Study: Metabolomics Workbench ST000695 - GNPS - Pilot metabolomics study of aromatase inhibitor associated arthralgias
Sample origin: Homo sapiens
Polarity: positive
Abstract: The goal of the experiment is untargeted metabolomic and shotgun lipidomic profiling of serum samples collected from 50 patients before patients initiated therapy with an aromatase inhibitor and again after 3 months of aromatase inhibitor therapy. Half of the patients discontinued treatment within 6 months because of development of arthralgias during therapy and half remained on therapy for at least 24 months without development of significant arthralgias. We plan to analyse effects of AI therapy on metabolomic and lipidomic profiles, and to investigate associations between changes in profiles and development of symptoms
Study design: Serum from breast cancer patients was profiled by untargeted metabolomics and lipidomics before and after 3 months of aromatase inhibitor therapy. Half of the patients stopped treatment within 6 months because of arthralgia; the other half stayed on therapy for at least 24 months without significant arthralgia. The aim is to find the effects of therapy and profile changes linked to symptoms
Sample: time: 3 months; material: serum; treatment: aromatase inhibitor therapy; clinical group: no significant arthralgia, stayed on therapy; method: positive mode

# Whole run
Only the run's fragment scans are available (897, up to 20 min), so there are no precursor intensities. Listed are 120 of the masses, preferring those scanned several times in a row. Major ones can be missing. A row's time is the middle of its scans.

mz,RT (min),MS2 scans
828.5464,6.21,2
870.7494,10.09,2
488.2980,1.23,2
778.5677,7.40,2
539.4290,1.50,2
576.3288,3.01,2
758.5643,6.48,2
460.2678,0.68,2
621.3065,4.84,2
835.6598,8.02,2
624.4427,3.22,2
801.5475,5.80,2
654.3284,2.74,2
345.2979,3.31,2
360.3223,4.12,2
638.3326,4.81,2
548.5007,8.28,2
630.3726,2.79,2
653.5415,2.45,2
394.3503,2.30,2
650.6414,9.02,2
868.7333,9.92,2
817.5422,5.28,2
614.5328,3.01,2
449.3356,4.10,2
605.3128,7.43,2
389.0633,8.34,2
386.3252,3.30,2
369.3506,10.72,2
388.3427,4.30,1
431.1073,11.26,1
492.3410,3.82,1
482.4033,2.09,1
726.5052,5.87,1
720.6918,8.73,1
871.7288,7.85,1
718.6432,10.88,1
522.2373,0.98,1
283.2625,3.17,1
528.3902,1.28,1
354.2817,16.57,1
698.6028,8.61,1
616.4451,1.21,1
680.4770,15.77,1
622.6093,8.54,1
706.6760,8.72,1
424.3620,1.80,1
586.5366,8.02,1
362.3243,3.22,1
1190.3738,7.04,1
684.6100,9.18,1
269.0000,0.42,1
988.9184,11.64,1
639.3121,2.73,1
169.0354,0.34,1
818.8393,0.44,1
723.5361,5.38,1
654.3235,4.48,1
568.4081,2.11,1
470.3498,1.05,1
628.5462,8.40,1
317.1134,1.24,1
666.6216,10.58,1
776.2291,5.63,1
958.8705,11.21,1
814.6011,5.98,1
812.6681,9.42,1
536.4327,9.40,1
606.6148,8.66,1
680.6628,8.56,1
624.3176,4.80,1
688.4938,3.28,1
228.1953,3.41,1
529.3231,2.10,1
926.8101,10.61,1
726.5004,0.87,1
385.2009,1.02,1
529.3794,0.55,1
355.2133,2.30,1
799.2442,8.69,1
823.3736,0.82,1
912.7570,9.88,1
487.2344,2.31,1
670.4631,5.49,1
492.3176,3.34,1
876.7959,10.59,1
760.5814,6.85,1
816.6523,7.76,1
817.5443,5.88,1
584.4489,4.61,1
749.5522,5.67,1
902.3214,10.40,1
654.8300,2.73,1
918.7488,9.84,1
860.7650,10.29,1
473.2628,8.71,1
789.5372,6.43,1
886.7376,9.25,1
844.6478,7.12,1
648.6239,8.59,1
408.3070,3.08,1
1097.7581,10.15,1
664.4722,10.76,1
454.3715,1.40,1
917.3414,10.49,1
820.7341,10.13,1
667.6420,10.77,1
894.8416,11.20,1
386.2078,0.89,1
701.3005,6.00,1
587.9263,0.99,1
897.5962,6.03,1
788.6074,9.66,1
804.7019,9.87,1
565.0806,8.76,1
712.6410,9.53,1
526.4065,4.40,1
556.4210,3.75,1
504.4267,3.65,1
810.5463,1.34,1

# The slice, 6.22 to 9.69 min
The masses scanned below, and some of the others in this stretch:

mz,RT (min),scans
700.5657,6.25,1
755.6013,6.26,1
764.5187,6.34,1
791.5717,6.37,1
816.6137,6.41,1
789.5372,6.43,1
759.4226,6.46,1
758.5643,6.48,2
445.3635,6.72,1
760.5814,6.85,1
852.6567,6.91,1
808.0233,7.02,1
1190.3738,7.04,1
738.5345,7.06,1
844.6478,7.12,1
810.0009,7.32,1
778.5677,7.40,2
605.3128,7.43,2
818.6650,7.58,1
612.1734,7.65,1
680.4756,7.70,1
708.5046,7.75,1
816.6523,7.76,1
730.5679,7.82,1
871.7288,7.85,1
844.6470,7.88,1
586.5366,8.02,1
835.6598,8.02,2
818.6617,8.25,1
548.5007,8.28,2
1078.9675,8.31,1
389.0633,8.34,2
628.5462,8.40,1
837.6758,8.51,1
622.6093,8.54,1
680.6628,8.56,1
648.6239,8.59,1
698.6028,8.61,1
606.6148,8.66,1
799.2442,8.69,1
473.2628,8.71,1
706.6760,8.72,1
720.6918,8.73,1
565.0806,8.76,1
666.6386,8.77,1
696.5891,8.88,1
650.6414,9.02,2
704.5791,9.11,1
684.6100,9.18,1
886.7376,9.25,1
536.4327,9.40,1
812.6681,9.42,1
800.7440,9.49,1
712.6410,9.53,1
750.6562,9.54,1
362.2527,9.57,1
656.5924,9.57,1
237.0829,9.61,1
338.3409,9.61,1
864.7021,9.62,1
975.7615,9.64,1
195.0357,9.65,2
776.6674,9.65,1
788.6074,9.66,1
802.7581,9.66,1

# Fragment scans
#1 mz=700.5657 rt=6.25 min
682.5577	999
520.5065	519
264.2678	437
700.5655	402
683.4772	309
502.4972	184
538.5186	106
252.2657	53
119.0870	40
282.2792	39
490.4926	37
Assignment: Fragments are those of a hexosylceramide. Mass fits HexCer 18:1;O2/16:0, C40H77NO8, as [M+H]+.

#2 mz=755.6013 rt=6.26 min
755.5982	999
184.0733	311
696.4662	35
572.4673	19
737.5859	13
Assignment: [M+H]+ of SM 38:3;O2, C43H83N2O6P (rule-based lipid annotation). Sum composition; the individual chains are not resolved.

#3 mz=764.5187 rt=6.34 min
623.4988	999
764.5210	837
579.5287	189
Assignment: Ion formula C43H75NO8P+; adduct and structure open.

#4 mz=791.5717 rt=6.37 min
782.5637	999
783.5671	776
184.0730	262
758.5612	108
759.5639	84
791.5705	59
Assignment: Ion formula probably C46H81NO7P+. The selected precursor is its M+1 isotope peak.

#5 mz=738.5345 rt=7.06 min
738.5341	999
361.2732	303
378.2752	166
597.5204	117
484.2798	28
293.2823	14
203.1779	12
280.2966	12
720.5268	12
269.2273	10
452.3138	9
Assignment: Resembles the [M+H]+ spectrum of PE O-36:5 (m/z 724.5276); the precursor differs by +CH2. Ion C42H77NO7P+, neutral C42H76NO7P. Reads as one more CH2 (methylated form or homolog). Treat the relationship as a lead only.

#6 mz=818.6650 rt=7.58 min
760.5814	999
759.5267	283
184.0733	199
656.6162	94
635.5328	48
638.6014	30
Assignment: Ion formula C46H92NO10+; adduct and structure open.

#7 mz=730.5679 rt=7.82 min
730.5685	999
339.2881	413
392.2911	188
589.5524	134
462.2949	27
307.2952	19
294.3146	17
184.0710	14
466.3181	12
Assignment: C41H80NO7P, [M+H]+: PE O-36:2 or an isomer (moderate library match). Sum composition; the individual chains are not resolved.

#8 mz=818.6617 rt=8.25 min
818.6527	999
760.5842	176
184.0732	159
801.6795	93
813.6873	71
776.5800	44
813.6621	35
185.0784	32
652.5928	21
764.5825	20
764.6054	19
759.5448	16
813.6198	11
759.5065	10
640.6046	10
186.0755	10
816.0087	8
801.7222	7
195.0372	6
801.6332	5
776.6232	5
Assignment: PC 38:0, C46H92NO8P, [M+H]+; phosphatidylcholine by its class-specific fragments. Only the total of carbons and double bonds is known.

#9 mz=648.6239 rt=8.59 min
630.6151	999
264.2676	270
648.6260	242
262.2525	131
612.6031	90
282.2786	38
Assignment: Ion formula C42H82NO3+; adduct and structure open.

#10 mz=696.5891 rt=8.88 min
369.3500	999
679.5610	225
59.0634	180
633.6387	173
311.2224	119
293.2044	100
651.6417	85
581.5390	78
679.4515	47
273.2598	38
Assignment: Ion formula probably C45H78NO4+. This ion alone may not settle the call.

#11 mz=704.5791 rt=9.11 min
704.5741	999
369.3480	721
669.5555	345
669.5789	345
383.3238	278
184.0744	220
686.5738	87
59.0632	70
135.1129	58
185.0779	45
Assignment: Losses from the precursor: H2O to 686.5738. Small ions: 135.1129 C5H15N2O2+. Formula: undetermined. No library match.

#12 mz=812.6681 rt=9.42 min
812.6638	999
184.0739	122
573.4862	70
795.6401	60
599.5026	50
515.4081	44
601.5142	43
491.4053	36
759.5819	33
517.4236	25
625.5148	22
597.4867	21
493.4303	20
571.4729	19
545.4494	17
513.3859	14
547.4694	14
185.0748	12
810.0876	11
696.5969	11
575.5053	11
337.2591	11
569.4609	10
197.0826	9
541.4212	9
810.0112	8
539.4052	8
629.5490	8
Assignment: Level 4: C51H90NO6+.

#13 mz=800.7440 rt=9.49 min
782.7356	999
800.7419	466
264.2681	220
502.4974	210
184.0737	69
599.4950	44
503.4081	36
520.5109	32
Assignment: Losses from the precursor: H2O to 782.7356. Likely formula C52H97NO4 ([M+H]+, ion C52H98NO4+).
Candidates for C52H97NO4 [M+H]+, with the chance of each:
- CCCCCC=CCC=CCCCCCCCC(=O)OCC(NC(=O)CCCCCCCCCCCCCCC)C(O)C=CCCCCCCCCCCCCC (in silico): 17%
- something else: 83%

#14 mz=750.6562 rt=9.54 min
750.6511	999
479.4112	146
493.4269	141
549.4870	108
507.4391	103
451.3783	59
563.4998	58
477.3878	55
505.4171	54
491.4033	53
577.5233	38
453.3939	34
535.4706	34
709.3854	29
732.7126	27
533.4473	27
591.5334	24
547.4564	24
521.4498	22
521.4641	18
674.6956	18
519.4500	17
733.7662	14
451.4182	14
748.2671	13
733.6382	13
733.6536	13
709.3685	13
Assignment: Formula: undetermined. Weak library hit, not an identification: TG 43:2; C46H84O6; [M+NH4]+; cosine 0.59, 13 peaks.

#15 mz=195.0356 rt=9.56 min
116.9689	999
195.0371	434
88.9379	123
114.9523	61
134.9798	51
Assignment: Reads as inorganic or metal-containing ion.

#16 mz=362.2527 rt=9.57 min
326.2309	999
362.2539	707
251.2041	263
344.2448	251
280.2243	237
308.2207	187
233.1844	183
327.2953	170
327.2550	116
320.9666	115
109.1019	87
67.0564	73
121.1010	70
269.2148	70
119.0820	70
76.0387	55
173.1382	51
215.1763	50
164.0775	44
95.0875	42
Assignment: Losses from the precursor: H2O to 344.2448. Likely formula C18H35NO6 ([M+H]+, ion C18H36NO6+). A better scan would help confirm this.
Candidates for C18H35NO6 [M+H]+, with the chance of each:
- O=C(O)CNC(=O)CCCCCCCC(O)C(O)CCCCCCO (in silico): 14%
- something else: 86%

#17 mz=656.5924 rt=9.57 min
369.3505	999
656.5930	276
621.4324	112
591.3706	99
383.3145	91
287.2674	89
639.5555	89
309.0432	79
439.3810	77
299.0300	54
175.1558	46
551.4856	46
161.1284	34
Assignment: Likely formula C43H74O3 ([M+NH4]+, ion C43H78NO3+). A better scan would help confirm this.

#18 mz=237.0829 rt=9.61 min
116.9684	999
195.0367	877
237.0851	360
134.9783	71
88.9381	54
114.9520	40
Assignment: Reads as inorganic or metal-containing ion.

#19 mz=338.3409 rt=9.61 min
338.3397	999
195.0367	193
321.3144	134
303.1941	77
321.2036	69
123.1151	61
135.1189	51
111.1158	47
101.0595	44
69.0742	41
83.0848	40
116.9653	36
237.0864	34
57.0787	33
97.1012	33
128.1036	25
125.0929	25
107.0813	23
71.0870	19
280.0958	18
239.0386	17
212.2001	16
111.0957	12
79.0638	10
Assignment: Ion formula C22H44NO+; adduct and structure open. A better scan would help confirm this.

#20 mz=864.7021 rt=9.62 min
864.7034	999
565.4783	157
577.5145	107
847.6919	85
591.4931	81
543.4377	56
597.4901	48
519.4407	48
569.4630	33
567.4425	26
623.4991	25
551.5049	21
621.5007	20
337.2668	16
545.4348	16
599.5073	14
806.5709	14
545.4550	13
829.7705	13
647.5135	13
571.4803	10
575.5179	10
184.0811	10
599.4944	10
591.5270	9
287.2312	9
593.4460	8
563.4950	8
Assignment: Ion formula C55H94NO6+; adduct and structure open. A better scan would help confirm this.

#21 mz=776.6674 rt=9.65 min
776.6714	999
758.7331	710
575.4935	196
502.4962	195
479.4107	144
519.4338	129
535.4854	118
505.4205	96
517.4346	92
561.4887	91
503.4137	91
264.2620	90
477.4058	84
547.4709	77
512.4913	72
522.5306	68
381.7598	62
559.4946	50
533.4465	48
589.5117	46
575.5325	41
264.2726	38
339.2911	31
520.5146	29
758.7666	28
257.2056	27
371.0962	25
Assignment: Ion formula probably C48H90NO6+. A better scan would help confirm this.

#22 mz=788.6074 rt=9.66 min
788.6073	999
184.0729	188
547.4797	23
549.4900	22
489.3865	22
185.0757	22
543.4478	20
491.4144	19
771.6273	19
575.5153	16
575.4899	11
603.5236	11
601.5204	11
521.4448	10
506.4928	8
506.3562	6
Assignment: Peaks explained: 575.5153 C34H72O4P+, 549.4900 C35H65O4+, 506.4928 C33H64NO2+, 184.0729 C5H15NO4P+. PC 36:1, C44H86NO8P, [M+H]+; phosphatidylcholine by its class-specific fragments. Sum composition; the individual chains are not resolved.

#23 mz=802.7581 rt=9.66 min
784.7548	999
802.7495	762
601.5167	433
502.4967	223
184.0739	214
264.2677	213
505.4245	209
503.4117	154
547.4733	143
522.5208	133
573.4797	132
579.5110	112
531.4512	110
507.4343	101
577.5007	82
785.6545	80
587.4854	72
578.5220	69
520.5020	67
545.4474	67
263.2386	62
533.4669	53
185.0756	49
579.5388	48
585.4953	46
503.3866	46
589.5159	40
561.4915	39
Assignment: Losses from the precursor: H2O to 784.7548. Likely formula C52H99NO4 ([M+H]+, ion C52H100NO4+). A better scan would help confirm this.
Candidates for C52H99NO4 [M+H]+, with the chance of each:
- CCCCCCCCC=CCCCCCCCC(=O)OCC(NC(=O)CCCCCCCCCCCCCCC)C(O)C=CCCCCCCCCCCCCC: 42%
- CCCCCCCCC=CCCCCCCCC(=O)NC(COC(=O)CCCCCCCCCCCCCCC)C(O)C=CCCCCCCCCCCCCC: 13%
- something else: 45%

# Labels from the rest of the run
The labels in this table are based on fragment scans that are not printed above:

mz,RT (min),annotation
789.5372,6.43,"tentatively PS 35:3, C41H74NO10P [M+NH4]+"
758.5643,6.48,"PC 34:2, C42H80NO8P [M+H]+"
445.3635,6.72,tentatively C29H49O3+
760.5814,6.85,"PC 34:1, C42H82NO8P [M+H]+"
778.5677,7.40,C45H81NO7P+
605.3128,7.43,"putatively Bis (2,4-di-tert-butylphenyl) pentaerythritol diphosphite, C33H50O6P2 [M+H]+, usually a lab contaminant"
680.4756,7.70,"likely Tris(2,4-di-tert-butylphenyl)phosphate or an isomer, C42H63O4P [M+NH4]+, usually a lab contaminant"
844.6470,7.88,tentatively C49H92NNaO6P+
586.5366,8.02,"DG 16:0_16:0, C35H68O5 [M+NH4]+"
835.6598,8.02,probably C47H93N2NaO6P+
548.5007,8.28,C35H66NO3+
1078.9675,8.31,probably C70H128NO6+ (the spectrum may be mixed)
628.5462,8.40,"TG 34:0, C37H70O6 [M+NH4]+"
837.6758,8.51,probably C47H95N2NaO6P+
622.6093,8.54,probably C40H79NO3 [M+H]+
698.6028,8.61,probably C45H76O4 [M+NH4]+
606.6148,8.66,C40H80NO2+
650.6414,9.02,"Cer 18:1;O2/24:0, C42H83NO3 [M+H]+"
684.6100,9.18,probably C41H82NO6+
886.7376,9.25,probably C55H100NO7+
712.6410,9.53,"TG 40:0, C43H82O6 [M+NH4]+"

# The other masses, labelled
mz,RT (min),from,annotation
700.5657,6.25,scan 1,"HexCer 18:1;O2/16:0, C40H77NO8 [M+H]+"
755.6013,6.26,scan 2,"SM 38:3;O2, C43H83N2O6P [M+H]+"
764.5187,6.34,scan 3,C43H75NO8P+
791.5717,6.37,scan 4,perhaps an isotope peak of C46H81NO7P+
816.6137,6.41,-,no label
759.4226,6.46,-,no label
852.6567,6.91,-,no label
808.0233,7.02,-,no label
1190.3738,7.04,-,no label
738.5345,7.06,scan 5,probably C42H76NO7P [M+H]+
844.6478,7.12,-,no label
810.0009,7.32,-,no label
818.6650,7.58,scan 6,probably C46H92NO10+
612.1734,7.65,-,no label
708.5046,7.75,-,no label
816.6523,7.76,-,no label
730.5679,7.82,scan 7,"tentatively PE O-36:2 or an isomer, C41H80NO7P [M+H]+"
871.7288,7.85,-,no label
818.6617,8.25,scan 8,"PC 38:0, C46H92NO8P [M+H]+"
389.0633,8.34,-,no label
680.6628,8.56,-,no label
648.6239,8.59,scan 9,C42H82NO3+
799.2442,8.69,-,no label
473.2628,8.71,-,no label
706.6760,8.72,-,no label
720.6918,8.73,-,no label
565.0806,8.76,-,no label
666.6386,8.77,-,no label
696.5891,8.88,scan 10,tentatively C45H78NO4+
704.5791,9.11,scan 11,no label
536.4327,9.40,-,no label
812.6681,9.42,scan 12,C51H90NO6+
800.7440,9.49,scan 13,probably C52H97NO4 [M+H]+
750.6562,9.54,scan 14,no label
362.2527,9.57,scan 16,probably C18H35NO6 [M+H]+
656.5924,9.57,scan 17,probably C43H74O3 [M+NH4]+
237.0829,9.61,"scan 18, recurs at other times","probably an inorganic or metal-containing ion (perhaps background, or a peak's tail)"
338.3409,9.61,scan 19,probably C22H44NO+
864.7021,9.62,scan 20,probably C55H94NO6+
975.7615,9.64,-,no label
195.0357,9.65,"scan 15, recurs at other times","probably an inorganic or metal-containing ion (perhaps background, or a peak's tail)"
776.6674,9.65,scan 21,tentatively C48H90NO6+
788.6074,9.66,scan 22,"PC 36:1, C44H86NO8P [M+H]+"
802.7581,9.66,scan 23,probably C52H99NO4 [M+H]+